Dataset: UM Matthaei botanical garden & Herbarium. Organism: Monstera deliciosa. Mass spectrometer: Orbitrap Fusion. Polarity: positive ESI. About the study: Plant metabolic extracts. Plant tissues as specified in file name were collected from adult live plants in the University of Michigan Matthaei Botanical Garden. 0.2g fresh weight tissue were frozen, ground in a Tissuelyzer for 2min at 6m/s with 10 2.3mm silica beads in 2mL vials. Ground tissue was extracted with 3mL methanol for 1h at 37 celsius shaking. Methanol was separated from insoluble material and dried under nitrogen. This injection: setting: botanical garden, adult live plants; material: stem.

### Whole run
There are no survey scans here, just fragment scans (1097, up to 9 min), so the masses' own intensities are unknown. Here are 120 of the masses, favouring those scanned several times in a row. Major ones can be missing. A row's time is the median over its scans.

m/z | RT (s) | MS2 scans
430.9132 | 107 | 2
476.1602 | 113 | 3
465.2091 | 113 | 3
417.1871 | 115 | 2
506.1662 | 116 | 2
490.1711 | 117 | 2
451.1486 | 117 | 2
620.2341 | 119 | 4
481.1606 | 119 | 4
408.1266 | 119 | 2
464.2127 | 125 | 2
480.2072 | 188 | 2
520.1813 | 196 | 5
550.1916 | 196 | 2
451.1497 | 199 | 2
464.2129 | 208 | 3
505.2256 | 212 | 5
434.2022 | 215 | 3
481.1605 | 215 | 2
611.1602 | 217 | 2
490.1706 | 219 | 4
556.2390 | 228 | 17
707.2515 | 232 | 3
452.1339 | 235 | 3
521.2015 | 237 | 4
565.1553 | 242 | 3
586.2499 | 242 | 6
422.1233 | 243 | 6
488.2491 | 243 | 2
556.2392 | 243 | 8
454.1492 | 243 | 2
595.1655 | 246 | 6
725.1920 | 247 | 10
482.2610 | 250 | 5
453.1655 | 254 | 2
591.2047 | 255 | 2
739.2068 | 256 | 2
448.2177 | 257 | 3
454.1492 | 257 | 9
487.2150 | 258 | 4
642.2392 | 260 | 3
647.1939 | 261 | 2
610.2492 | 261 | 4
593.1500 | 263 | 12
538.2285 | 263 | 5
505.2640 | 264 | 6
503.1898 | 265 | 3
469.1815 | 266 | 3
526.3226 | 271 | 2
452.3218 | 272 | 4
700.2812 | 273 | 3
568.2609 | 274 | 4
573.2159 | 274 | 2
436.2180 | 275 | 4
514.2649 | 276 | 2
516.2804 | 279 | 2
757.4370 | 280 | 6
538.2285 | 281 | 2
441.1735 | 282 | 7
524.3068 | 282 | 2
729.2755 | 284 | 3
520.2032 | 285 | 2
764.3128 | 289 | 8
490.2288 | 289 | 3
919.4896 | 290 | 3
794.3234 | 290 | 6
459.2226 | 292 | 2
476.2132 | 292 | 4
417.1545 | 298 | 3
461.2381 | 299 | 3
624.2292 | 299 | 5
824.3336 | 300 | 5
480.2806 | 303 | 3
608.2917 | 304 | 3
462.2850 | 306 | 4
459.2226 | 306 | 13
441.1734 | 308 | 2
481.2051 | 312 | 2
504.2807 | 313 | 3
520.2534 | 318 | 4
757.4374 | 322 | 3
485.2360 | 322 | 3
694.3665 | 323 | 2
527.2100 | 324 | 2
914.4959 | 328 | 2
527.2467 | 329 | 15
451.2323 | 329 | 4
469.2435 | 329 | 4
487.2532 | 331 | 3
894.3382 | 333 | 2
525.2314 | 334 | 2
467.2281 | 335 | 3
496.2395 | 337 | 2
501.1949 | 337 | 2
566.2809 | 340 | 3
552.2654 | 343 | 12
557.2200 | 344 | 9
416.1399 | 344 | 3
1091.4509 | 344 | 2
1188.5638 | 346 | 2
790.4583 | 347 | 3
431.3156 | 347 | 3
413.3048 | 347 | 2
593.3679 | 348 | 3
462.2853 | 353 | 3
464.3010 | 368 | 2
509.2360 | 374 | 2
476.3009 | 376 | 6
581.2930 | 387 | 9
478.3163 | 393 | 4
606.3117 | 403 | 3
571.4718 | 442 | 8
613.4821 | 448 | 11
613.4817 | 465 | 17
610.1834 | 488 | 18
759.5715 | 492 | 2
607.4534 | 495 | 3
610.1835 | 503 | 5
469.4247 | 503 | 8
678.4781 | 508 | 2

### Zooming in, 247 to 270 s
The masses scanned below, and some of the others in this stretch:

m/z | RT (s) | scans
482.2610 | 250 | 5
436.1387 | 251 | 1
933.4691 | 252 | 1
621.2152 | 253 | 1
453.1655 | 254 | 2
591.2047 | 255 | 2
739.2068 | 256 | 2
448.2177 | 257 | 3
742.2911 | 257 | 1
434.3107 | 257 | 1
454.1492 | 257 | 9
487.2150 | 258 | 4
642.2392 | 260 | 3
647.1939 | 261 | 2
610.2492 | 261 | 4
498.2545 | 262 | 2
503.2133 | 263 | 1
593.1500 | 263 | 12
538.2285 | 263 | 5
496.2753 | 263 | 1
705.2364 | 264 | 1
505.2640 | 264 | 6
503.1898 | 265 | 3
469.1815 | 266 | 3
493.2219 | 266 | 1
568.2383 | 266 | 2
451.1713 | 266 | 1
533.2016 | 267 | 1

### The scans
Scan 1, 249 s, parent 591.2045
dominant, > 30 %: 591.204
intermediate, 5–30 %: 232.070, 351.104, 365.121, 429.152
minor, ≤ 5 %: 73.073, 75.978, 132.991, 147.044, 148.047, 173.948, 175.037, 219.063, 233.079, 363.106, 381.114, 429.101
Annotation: Tentatively Citrusin B, COc1cc(C(O)C(CO)Oc2c(OC)cc(C=CCO)cc2OC)ccc1OC1OC(CO)C(O)C(O)C1O or a related isomer (C27H36O13, [M+Na]+). Confidence 0.60. Class: Lignan glycosides.
Annotated peaks:
147.044 C9H7O2+
175.037 C8H8NaO3+
219.063 C10H12NaO4+
232.070 C11H13NaO4+•
233.079 C11H14NaO4+
351.104 C15H20NaO8+
365.121 C16H22NaO8+
381.114 C16H22NaO9+
429.152 C21H26NaO8+
591.204 precursor

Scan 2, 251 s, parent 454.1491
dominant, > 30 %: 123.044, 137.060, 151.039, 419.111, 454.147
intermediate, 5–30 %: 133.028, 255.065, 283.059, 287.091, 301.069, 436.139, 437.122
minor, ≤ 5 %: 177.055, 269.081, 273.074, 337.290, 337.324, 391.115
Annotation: Ion formula C24H24NO8+; adduct and structure open. Confidence 0.99.
Annotated peaks:
123.044 C7H7O2+
133.028 C8H5O2+
137.060 C8H9O2+
151.039 C8H7O3+
255.065 C15H11O4+
283.059 C16H11O5+
287.091 C16H15O5+
301.069 C16H13O6+
419.111 C24H19O7+ loss of H2O + NH3
436.139 C24H22NO7+ loss of H2O
437.122 C24H21O8+ loss of NH3
454.147 precursor

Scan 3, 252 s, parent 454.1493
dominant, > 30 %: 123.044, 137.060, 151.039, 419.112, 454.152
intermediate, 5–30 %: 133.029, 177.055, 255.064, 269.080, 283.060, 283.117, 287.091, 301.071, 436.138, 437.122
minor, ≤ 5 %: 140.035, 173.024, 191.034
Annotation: Ion formula C24H24NO8+; adduct and structure open. Confidence 0.99.
Annotated peaks:
123.044 C7H7O2+
133.029 C8H5O2+
137.060 C8H9O2+
140.035 C6H6NO3+
151.039 C8H7O3+
177.055 C10H9O3+
255.064 C15H11O4+
269.080 C16H13O4+
283.060 C16H11O5+
283.117 C14H19O6+
287.091 C16H15O5+
301.071 C16H13O6+
419.112 C24H19O7+ loss of H2O + NH3
436.138 C24H22NO7+ loss of H2O
437.122 C24H21O8+ loss of NH3
454.152 precursor

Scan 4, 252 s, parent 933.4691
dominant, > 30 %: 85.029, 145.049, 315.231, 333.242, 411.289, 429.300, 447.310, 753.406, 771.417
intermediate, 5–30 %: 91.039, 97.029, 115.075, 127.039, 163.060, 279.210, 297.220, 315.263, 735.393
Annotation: Ion C45H73O20+, likely [M+H]+ of C45H72O20; structure open. Confidence 0.93. Class: Steroids and steroid derivatives.
Annotated peaks:
85.029 C4H5O2+
91.039 C3H7O3+
97.029 C5H5O2+
115.075 C6H11O2+
127.039 C6H7O3+
145.049 C6H9O4+
163.060 C6H11O5+
279.210 C21H27+
297.220 C21H29O+
315.231 C21H31O2+
333.242 C21H33O3+
411.289 C27H39O3+
429.300 C27H41O4+
447.310 C27H43O5+
735.393 C39H59O13+
753.406 C39H61O14+
771.417 C39H63O15+

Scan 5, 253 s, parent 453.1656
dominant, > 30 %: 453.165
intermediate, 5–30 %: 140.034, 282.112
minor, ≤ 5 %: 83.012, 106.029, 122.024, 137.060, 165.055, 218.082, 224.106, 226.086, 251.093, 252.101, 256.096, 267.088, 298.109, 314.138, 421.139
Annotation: Formula candidates: C24H25N2O7+, score 0.86. The first would be C24H24N2O7 as [M+H]+. Assuming C24H25N2O7+: peaks explained: 421.139 C23H21N2O6+, 314.138 C18H20NO4+, 282.112 C17H16NO3+, 256.096 C15H14NO3+, 252.101 C16H14NO2+, 140.034 C6H6NO3+, 137.060 C8H9O2+, 122.024 C6H4NO2+. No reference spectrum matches.

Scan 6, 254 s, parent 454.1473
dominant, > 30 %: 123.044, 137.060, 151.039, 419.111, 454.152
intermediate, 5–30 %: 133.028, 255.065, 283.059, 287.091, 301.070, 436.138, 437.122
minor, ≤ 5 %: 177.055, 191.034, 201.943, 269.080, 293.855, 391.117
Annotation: Ion formula C24H24NO8+; adduct and structure open. Confidence 0.99.
Annotated peaks:
123.044 C7H7O2+
133.028 C8H5O2+
137.060 C8H9O2+
151.039 C8H7O3+
191.034 C10H7O4+
255.065 C15H11O4+
283.059 C16H11O5+
287.091 C16H15O5+
301.070 C16H13O6+
419.111 C24H19O7+ loss of H2O + NH3
436.138 C24H22NO7+ loss of H2O
437.122 C24H21O8+ loss of NH3
454.152 precursor

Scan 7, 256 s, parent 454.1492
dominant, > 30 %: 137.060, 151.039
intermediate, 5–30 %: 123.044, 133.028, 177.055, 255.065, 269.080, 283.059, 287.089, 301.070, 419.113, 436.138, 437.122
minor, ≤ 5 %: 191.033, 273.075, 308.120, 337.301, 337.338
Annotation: Ion formula C24H24NO8+; adduct and structure open. Confidence 0.99.
Annotated peaks:
123.044 C7H7O2+
133.028 C8H5O2+
137.060 C8H9O2+
151.039 C8H7O3+
177.055 C10H9O3+
255.065 C15H11O4+
269.080 C16H13O4+
283.059 C16H11O5+
301.070 C16H13O6+
419.113 C24H19O7+ loss of H2O + NH3
436.138 C24H22NO7+ loss of H2O
437.122 C24H21O8+ loss of NH3

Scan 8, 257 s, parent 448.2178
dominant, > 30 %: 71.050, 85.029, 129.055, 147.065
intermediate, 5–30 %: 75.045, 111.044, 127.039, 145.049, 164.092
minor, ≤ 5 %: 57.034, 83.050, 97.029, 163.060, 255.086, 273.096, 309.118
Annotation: Tentatively CC1OC(OC2C(O)C(CO)OC(OCCc3ccccc3)C2O)C(O)C(O)C1O or a related isomer (C20H30O10, [M+NH4]+). Confidence 0.52. Class: Organooxygen compounds.
Annotated peaks:
71.050 C4H7O+
75.045 C3H7O2+
83.050 C5H7O+
85.029 C4H5O2+
111.044 C6H7O2+
127.039 C6H7O3+
129.055 C6H9O3+
145.049 C6H9O4+
147.065 C6H11O4+
163.060 C6H11O5+
164.092 C6H14NO4+

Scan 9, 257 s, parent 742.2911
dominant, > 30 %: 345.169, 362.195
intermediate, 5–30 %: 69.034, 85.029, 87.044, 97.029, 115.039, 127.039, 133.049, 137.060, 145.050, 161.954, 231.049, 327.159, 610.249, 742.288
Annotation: Mass differences fit C5H8O4 to 610.249. Formula candidates: C34H48NO17+, score 0.81. The first would be C34H44O17 as [M+NH4]+. Assuming C34H48NO17+: assigned product ions: 610.249 C29H40NO13+, 362.195 C20H28NO5+, 345.169 C20H25O5+, 327.159 C20H23O4+, 231.049 C9H11O7+, 145.050 C6H9O4+, 137.060 C8H9O2+, 133.049 C5H9O4+, 127.039 C6H7O3+, 115.039 C5H7O3+, 97.029 C5H5O2+, 87.044 C4H7O2+, 85.029 C4H5O2+, 69.034 C4H5O+. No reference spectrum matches.

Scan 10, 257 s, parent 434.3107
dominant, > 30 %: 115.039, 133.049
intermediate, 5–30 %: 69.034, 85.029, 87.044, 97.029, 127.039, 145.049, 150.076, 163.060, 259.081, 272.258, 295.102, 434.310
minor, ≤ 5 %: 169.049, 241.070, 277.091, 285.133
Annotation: Tentative composition C22H44NO7+. A better scan would help confirm this. Confidence 0.74.
Annotated peaks:
69.034 C4H5O+
85.029 C4H5O2+
87.044 C4H7O2+
97.029 C5H5O2+
115.039 C5H7O3+
127.039 C6H7O3+
133.049 C5H9O4+
145.049 C6H9O4+
150.076 C5H12NO4+
163.060 C6H11O5+
272.258 C16H34NO2+
434.310 precursor

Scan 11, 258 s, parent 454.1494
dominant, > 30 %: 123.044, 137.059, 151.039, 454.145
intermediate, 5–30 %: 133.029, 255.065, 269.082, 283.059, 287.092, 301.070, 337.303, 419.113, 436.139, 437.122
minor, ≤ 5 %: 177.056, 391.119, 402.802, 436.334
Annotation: Ion formula C24H24NO8+; adduct and structure open. Confidence 0.99.
Annotated peaks:
123.044 C7H7O2+
133.029 C8H5O2+
137.059 C8H9O2+
151.039 C8H7O3+
255.065 C15H11O4+
269.082 C16H13O4+
283.059 C16H11O5+
287.092 C16H15O5+
301.070 C16H13O6+
391.119 C23H19O6+ loss of CH5NO2
419.113 C24H19O7+ loss of H2O + NH3
436.139 C24H22NO7+ loss of H2O
437.122 C24H21O8+ loss of NH3
454.145 precursor

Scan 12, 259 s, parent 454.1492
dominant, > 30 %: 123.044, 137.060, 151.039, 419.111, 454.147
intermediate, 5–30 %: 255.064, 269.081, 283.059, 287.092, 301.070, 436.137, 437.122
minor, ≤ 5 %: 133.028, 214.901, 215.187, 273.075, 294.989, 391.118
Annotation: Ion formula C24H24NO8+; adduct and structure open. Confidence 0.99.
Annotated peaks:
123.044 C7H7O2+
137.060 C8H9O2+
151.039 C8H7O3+
255.064 C15H11O4+
269.081 C16H13O4+
273.075 C15H13O5+
287.092 C16H15O5+
301.070 C16H13O6+
419.111 C24H19O7+ loss of H2O + NH3
436.137 C24H22NO7+ loss of H2O
437.122 C24H21O8+ loss of NH3
454.147 precursor

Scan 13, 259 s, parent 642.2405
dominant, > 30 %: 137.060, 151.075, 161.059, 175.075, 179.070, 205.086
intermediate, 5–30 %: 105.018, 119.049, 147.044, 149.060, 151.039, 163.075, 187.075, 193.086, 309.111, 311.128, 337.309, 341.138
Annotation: Ion C29H40NO15+, likely [M+NH4]+ of C29H36O15; structure open. Confidence 0.90.
Annotated peaks:
105.018 C3H5O4+
119.049 C8H7O+
137.060 C8H9O2+
147.044 C9H7O2+
149.060 C9H9O2+
151.039 C8H7O3+
151.075 C9H11O2+
161.059 C10H9O2+
163.075 C10H11O2+
175.075 C11H11O2+
179.070 C10H11O3+
187.075 C12H11O2+
193.086 C11H13O3+
205.086 C12H13O3+
309.111 C19H17O4+
311.128 C19H19O4+
341.138 C20H21O5+
Chance of each structure for C29H36O15 [M+NH4]+:
COc1cc(C(OC2OC(COC(=O)CC(=O)O)C(O)C(O)C2O)C(CO)Oc2ccc(C=CCO)cc2OC)ccc1O (in silico) 0.11
not listed 0.89

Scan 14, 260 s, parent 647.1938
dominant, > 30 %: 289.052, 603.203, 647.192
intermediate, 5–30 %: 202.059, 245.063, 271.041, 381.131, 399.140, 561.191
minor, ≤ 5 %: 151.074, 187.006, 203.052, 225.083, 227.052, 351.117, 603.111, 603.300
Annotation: Elutes with scan 13, and together they fit one molecule, C29H36O15, as [M+NH4]+ there and [M+Na]+ here. The ion is then C29H36NaO15+.
Annotated peaks:
202.059 C10H11NaO3+•
203.052 C6H12NaO6+
227.052 C8H12NaO6+
245.063 C8H14NaO7+
289.052 C9H14NaO9+
351.117 C28H15+
381.131 C20H22NaO6+
399.140 C20H24NaO7+
603.203 C28H36NaO13+ loss of CO2
647.192 precursor
Chance of each structure for C29H36O15 [M+Na]+:
COc1cc(C(OC2OC(COC(=O)CC(=O)O)C(O)C(O)C2O)C(CO)Oc2ccc(C=CCO)cc2OC)ccc1O (in silico) 0.17
not listed 0.83

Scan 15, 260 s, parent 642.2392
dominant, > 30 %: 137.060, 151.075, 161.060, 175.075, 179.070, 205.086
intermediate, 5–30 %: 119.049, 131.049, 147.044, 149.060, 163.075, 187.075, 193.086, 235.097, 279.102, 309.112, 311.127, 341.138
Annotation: Ion C29H40NO15+, likely [M+NH4]+ of C29H36O15; structure open. Confidence 0.92.
Annotated peaks:
119.049 C8H7O+
131.049 C9H7O+
137.060 C8H9O2+
147.044 C9H7O2+
149.060 C9H9O2+
151.075 C9H11O2+
161.060 C10H9O2+
163.075 C10H11O2+
175.075 C11H11O2+
179.070 C10H11O3+
187.075 C12H11O2+
193.086 C11H13O3+
205.086 C12H13O3+
235.097 C13H15O4+
279.102 C18H15O3+
309.112 C19H17O4+
311.127 C19H19O4+
341.138 C20H21O5+
Chance of each structure for C29H36O15 [M+NH4]+:
COc1cc(C(OC2OC(COC(=O)CC(=O)O)C(O)C(O)C2O)C(CO)Oc2ccc(C=CCO)cc2OC)ccc1O (in silico) 0.11
not listed 0.89

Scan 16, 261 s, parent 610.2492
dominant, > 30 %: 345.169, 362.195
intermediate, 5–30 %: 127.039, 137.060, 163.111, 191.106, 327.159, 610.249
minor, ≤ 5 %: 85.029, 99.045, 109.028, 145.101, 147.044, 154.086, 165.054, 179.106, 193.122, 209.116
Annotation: Tentative composition C29H40NO13+. Confidence 0.61.
Annotated peaks:
85.029 C4H5O2+
99.045 C5H7O2+
109.028 C6H5O2+
127.039 C6H7O3+
137.060 C8H9O2+
147.044 C9H7O2+
163.111 C11H15O+
191.106 C12H15O2+
327.159 C20H23O4+
345.169 C20H25O5+
362.195 C20H28NO5+
610.249 precursor

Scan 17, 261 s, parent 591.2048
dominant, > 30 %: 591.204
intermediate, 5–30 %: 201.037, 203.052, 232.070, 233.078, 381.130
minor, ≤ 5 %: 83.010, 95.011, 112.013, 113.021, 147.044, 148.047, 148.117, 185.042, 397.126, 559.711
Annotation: Ion C27H36NaO13+, likely [M+Na]+ of C27H36O13; structure open. Confidence 0.95.
Annotated peaks:
83.010 C2H4NaO2+
95.011 C3H4NaO2+
113.021 C3H6NaO3+
147.044 C9H7O2+
185.042 C6H10NaO5+
201.037 C6H10NaO6+
203.052 C6H12NaO6+
232.070 C11H13NaO4+•
233.078 C11H14NaO4+
381.130 C20H22NaO6+
397.126 C20H22NaO7+
591.204 precursor
Chance of each structure for C27H36O13 [M+Na]+:
Guaiacylglycerol beta-sinapyl ether 7-O-glucoside, COc1cc(C(OC2OC(CO)C(O)C(O)C2O)C(CO)Oc2c(OC)cc(C=CCO)cc2OC)ccc1O 0.46
COc1cc(C=CCO)ccc1OC(CO)C(OC1OC(CO)C(O)C(O)C1O)c1cc(OC)c(O)c(OC)c1 0.13
Citrusin B, COc1cc(C(O)C(CO)Oc2c(OC)cc(C=CCO)cc2OC)ccc1OC1OC(CO)C(O)C(O)C1O 0.06
not listed 0.35

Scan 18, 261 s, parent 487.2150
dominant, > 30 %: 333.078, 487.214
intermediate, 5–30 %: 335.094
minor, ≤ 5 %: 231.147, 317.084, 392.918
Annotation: Ion C21H36NaO11+, likely [M+Na]+ of C21H36O11; structure open. Confidence 0.81. Class: Fatty Acyls.
Annotated peaks:
333.078 C11H18NaO10+
335.094 C11H20NaO10+
487.214 precursor
Chance of each structure for C21H36O11 [M+Na]+:
C=CC(C)(CCC=C(C)CO)OC1OC(COC2OCC(O)C(O)C2O)C(O)C(O)C1O 0.20
C=CC(C)(CCC=C(C)CO)OC1OC(COC2OCC(O)(CO)C2O)C(O)C(O)C1O 0.12
C=CC(C)(CCC=C(C)CO)OC1OC(COC2OC(CO)C(O)C2O)C(O)C(O)C1O (in silico) 0.04
not listed 0.64

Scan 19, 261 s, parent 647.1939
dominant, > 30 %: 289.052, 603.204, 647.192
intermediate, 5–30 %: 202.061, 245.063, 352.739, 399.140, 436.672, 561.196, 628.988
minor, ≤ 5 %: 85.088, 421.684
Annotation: Appears at about the same time as scan 13, and together they fit one molecule, C29H36O15, as [M+NH4]+ there and [M+Na]+ here. The ion is then C29H36NaO15+.
Annotated peaks:
202.061 C10H11NaO3+•
245.063 C8H14NaO7+
399.140 C20H24NaO7+
603.204 C28H36NaO13+ loss of CO2
647.192 precursor
Chance of each structure for C29H36O15 [M+Na]+:
COc1cc(C(OC2OC(COC(=O)CC(=O)O)C(O)C(O)C2O)C(CO)Oc2ccc(C=CCO)cc2OC)ccc1O (in silico) 0.17
not listed 0.83

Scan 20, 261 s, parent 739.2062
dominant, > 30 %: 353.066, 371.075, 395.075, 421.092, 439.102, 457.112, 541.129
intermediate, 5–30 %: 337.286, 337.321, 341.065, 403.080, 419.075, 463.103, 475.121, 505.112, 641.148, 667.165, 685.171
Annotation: Tentative composition C31H40NaO19+. Confidence 0.57.
Annotated peaks:
341.065 C18H13O7+
353.066 C19H13O7+
475.121 C21H24NaO11+
541.129 C25H26NaO12+

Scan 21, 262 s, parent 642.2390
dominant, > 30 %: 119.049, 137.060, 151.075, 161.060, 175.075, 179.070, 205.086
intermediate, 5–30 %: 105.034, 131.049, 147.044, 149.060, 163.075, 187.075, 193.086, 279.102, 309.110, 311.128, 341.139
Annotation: Ion C29H40NO15+, likely [M+NH4]+ of C29H36O15; structure open. Confidence 0.92.
Annotated peaks:
105.034 C7H5O+
119.049 C8H7O+
131.049 C9H7O+
137.060 C8H9O2+
147.044 C9H7O2+
149.060 C9H9O2+
151.075 C9H11O2+
161.060 C10H9O2+
163.075 C10H11O2+
175.075 C11H11O2+
179.070 C10H11O3+
187.075 C12H11O2+
193.086 C11H13O3+
205.086 C12H13O3+
279.102 C18H15O3+
311.128 C19H19O4+
341.139 C20H21O5+
Chance of each structure for C29H36O15 [M+NH4]+:
COc1cc(C(OC2OC(COC(=O)CC(=O)O)C(O)C(O)C2O)C(CO)Oc2ccc(C=CCO)cc2OC)ccc1O (in silico) 0.11
not listed 0.89

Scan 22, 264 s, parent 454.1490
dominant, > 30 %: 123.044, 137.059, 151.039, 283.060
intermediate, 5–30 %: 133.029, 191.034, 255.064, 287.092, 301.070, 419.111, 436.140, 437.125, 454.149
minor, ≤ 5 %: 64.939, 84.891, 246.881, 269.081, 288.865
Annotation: Ion formula C24H24NO8+; adduct and structure open. Confidence 0.99.
Annotated peaks:
123.044 C7H7O2+
133.029 C8H5O2+
137.059 C8H9O2+
151.039 C8H7O3+
191.034 C10H7O4+
255.064 C15H11O4+
283.060 C16H11O5+
287.092 C16H15O5+
301.070 C16H13O6+
419.111 C24H19O7+ loss of H2O + NH3
436.140 C24H22NO7+ loss of H2O
454.149 precursor

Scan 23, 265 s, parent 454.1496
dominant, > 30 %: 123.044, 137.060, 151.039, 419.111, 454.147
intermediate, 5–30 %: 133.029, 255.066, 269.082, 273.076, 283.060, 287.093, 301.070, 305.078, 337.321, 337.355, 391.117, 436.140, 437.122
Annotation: Ion formula C24H24NO8+; adduct and structure open. Confidence 0.99.
Annotated peaks:
123.044 C7H7O2+
133.029 C8H5O2+
137.060 C8H9O2+
151.039 C8H7O3+
255.066 C15H11O4+
269.082 C16H13O4+
273.076 C15H13O5+
283.060 C16H11O5+
301.070 C16H13O6+
391.117 C23H19O6+ loss of CH5NO2
419.111 C24H19O7+ loss of H2O + NH3
436.140 C24H22NO7+ loss of H2O
437.122 C24H21O8+ loss of NH3
454.147 precursor

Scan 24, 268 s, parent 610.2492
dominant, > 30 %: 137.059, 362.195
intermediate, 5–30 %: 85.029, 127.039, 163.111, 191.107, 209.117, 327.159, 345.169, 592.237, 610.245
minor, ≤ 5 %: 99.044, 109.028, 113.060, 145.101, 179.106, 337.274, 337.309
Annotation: Tentative composition C29H40NO13+. Confidence 0.61.
Annotated peaks:
85.029 C4H5O2+
127.039 C6H7O3+
137.059 C8H9O2+
145.101 C11H13+
163.111 C11H15O+
191.107 C12H15O2+
209.117 C12H17O3+
327.159 C20H23O4+
345.169 C20H25O5+
362.195 C20H28NO5+
592.237 C29H38NO12+ loss of H2O
610.245 precursor

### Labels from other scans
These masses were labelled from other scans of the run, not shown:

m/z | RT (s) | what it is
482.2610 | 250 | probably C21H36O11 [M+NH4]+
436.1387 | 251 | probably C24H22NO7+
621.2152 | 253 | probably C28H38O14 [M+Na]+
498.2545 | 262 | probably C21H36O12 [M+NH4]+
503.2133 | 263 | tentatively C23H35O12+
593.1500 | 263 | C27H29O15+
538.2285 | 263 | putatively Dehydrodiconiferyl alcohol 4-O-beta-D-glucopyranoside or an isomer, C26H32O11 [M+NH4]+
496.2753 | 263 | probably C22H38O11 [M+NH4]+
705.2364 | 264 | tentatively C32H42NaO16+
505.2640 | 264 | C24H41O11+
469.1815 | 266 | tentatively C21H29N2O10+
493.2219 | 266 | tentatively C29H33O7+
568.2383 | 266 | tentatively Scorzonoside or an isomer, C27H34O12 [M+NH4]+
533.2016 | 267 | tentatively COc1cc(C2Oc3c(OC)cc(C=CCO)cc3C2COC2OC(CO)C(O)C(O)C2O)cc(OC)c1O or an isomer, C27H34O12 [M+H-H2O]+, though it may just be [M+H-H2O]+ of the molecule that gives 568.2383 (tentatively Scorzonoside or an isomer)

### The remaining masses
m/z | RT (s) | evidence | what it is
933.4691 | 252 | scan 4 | probably C45H72O20 [M+H]+
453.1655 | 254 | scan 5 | unlabelled
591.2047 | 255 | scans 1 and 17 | tentatively Citrusin B or an isomer, C27H36O13 [M+Na]+
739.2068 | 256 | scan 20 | tentatively C31H40NaO19+
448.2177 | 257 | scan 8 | tentatively CC1OC(OC2C(O)C(CO)OC(OCCc3ccccc3)C2O)C(O)C(O)C1O or an isomer, C20H30O10 [M+NH4]+
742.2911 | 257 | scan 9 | unlabelled
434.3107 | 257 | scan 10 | tentatively C22H44NO7+
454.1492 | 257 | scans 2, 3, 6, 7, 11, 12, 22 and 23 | C24H24NO8+
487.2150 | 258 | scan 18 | probably C21H36O11 [M+Na]+
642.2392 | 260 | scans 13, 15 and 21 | probably C29H36O15 [M+NH4]+
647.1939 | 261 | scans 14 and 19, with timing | probably [M+Na]+ of the molecule that gives 642.2392 (C29H36O15)
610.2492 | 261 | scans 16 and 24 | tentatively C29H40NO13+
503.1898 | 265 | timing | probably [M+H-H2O]+ of the molecule that gives 538.2285 (C26H32O11)
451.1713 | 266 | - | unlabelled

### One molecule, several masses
- At 260 s, 2 masses probably come from one molecule, C29H36O15: 642.2392 [M+NH4]+ and 647.1939 [M+Na]+.
- At 263 s, 2 masses probably come from one molecule, putatively Dehydrodiconiferyl alcohol 4-O-beta-D-glucopyranoside or an isomer (C26H32O11): 538.2285 [M+NH4]+ and 503.1898 [M+H-H2O]+.